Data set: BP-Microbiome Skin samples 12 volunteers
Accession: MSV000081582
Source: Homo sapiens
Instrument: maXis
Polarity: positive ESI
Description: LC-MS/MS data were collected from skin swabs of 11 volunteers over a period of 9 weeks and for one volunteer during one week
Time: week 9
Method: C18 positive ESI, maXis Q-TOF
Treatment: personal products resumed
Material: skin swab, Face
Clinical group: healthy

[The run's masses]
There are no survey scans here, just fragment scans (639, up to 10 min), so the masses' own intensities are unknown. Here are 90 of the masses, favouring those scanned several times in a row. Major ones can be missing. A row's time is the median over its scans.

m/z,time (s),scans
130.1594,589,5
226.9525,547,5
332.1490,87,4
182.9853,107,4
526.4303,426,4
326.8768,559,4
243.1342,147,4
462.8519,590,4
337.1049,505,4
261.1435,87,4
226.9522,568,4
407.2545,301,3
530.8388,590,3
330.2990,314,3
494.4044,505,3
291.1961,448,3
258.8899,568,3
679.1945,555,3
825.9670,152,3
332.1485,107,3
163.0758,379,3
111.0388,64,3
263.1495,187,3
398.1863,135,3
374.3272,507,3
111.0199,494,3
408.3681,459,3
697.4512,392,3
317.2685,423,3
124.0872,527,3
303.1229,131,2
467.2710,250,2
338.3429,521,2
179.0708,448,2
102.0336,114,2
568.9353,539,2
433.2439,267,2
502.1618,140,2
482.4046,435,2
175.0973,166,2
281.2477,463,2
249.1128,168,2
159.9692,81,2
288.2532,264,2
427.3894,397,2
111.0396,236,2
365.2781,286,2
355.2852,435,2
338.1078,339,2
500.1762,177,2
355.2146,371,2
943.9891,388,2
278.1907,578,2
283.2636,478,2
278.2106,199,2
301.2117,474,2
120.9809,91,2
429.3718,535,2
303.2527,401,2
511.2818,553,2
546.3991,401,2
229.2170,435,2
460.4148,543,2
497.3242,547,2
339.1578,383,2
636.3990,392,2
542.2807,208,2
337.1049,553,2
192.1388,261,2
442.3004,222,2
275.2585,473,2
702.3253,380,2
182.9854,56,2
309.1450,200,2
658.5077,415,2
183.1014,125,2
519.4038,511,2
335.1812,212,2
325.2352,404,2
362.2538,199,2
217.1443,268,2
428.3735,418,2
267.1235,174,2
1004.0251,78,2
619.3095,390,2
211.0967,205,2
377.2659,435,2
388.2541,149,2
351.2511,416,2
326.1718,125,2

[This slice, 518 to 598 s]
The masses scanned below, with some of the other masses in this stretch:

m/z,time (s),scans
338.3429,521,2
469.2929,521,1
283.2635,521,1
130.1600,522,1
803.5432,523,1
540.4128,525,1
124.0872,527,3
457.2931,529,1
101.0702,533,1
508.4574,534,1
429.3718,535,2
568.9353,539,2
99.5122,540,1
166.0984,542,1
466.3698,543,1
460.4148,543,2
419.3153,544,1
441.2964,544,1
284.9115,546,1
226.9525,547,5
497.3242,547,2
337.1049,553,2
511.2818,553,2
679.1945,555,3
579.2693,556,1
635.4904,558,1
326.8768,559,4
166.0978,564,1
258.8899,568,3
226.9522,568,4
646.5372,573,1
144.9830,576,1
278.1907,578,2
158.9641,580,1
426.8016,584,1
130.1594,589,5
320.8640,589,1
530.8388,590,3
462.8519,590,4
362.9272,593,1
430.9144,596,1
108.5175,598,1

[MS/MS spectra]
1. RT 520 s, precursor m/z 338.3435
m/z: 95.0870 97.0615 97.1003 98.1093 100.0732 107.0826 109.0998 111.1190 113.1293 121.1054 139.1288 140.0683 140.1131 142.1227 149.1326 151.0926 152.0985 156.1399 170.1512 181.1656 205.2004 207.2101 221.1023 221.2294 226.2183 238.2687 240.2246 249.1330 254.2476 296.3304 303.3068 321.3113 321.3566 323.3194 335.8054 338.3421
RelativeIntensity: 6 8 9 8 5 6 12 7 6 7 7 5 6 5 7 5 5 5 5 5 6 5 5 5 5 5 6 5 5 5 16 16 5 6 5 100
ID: Ion formula probably C22H44NO+.

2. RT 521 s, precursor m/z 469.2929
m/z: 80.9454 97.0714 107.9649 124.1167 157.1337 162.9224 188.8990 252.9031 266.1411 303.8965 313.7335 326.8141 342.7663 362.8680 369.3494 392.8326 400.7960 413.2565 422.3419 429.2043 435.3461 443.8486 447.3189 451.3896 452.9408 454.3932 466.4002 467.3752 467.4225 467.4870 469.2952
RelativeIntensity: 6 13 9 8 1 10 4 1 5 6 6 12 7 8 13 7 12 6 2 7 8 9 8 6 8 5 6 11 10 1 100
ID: Ion formula probably C27H42NaO5+. This ion alone may not settle the call.

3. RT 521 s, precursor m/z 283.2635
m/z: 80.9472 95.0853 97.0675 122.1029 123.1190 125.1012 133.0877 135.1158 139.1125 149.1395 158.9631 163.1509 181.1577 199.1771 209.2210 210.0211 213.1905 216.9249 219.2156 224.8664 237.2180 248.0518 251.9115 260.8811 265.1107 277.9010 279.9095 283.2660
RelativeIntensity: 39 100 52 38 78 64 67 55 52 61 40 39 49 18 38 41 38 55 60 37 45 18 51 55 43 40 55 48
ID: Ion C18H35O2+, likely [M+H]+ of C18H34O2; structure open. Some main peaks are unassigned, so the spectrum may be mixed.

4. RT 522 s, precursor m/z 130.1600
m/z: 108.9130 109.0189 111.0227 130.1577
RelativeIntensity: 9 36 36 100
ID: Ion formula probably C8H20N+. This scan alone may not settle the call.

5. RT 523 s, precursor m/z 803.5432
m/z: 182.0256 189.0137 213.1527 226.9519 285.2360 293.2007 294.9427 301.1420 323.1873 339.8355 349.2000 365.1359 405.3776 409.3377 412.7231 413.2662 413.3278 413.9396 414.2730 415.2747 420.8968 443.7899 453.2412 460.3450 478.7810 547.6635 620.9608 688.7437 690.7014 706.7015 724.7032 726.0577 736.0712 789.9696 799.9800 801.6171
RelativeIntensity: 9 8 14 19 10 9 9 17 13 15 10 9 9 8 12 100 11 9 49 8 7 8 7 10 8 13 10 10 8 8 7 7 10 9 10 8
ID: Ion formula probably C48H76NaO8+.
Peaks: 323.1873 = C18H27O5+ | 413.3278 = C24H45O5+ | 453.2412 = C22H38NaO8+

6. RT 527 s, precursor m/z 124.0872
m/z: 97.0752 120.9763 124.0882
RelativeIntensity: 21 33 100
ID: Composition C6H10N3+; not identified further. This scan alone may not settle the call.

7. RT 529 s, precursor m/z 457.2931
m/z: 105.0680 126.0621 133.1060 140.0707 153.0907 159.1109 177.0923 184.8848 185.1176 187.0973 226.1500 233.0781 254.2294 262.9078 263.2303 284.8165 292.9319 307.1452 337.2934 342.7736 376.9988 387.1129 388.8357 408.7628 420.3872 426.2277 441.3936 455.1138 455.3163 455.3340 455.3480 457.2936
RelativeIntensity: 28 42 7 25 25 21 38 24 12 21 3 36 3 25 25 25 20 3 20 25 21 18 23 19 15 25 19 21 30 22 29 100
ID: Ion formula probably C26H42NaO5+. This ion alone may not settle the call. Some main peaks are unassigned, so the spectrum may be mixed.

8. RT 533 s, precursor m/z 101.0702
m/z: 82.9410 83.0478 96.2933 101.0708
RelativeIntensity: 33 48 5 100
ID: Ion formula probably C4H9N2O+. This scan alone may not settle the call.

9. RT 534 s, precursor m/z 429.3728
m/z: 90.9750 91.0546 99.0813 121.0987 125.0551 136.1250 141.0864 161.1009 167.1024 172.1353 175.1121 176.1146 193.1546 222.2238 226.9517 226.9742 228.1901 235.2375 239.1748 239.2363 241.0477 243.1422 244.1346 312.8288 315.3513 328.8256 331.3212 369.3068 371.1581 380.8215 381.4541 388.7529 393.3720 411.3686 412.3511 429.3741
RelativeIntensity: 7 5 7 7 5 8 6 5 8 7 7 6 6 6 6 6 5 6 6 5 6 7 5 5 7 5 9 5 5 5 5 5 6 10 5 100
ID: Ion formula probably C29H49O2+. This scan alone may not settle the call.

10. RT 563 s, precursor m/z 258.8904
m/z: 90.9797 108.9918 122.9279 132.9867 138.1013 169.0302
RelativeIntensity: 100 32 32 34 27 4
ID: Likely inorganic or metal-containing ion. This scan alone may not settle the call.

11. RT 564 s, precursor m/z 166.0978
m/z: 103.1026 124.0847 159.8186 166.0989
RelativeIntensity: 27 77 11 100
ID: Ion formula probably C8H12N3O+. This scan alone may not settle the call.

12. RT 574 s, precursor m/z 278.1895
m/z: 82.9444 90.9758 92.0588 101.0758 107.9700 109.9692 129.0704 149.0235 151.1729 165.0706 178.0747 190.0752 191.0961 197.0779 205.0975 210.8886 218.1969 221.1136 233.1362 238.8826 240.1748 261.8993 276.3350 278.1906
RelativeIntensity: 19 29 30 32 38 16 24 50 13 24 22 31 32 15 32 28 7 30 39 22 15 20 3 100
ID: Composition C20H24N+; not identified further. This scan alone may not settle the call. Some main peaks are unassigned, so the spectrum may be mixed.

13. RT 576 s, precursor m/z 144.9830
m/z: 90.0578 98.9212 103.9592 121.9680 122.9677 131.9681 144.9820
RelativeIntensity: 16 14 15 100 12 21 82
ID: Likely chromium adduct ion: CrC2H7NO3+.

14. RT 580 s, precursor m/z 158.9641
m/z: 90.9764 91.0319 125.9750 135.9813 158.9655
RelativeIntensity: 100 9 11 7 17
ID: Likely salt cluster ion. This scan alone may not settle the call.

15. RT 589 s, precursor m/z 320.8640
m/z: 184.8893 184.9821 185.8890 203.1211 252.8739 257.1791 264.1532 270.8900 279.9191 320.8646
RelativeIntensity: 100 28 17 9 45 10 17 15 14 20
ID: Likely inorganic or metal-containing ion.

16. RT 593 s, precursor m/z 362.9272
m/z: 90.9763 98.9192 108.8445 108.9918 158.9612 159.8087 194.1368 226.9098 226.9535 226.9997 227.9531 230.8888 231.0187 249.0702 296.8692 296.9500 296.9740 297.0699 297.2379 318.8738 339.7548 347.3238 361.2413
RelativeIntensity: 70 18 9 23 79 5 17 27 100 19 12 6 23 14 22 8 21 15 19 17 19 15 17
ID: Likely salt cluster ion. This scan alone may not settle the call.

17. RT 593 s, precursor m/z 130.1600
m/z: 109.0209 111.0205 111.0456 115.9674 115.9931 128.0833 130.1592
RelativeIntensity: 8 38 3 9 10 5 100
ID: Ion formula probably C8H20N+.

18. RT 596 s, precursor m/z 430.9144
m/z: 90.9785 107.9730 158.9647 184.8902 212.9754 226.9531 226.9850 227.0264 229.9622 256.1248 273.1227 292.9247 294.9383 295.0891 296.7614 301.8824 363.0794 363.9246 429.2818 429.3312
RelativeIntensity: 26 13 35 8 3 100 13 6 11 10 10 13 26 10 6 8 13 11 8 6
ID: Likely salt cluster ion. This scan alone may not settle the call.

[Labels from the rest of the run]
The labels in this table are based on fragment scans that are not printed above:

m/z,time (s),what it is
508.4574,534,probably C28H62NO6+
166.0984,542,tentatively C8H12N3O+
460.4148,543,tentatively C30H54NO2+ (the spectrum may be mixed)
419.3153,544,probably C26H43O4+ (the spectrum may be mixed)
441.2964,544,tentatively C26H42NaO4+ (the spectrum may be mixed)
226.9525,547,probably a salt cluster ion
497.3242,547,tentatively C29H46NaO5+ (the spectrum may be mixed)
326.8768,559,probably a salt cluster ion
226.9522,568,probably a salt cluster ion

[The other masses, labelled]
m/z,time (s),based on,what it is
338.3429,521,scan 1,tentatively C22H44NO+
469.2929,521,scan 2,tentatively C27H42NaO5+
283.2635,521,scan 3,probably C18H34O2 [M+H]+ (the spectrum may be mixed)
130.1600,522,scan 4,tentatively C8H20N+
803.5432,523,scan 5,tentatively C48H76NaO8+
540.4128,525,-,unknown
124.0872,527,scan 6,probably C6H10N3+
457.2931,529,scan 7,tentatively C26H42NaO5+ (the spectrum may be mixed)
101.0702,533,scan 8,tentatively C4H9N2O+
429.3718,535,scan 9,tentatively C29H49O2+
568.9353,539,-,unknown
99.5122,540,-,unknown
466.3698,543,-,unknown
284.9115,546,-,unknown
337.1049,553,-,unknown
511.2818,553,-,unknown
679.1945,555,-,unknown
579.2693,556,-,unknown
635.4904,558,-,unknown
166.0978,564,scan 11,tentatively C8H12N3O+
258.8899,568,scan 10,probably an inorganic or metal-containing ion
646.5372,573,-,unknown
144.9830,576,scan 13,probably a chromium adduct ion
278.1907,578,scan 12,probably C20H24N+ (the spectrum may be mixed)
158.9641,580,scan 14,probably a salt cluster ion
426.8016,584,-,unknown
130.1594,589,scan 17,tentatively C8H20N+
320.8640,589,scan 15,probably an inorganic or metal-containing ion
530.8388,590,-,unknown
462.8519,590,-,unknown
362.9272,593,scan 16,probably a salt cluster ion
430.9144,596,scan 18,probably a salt cluster ion
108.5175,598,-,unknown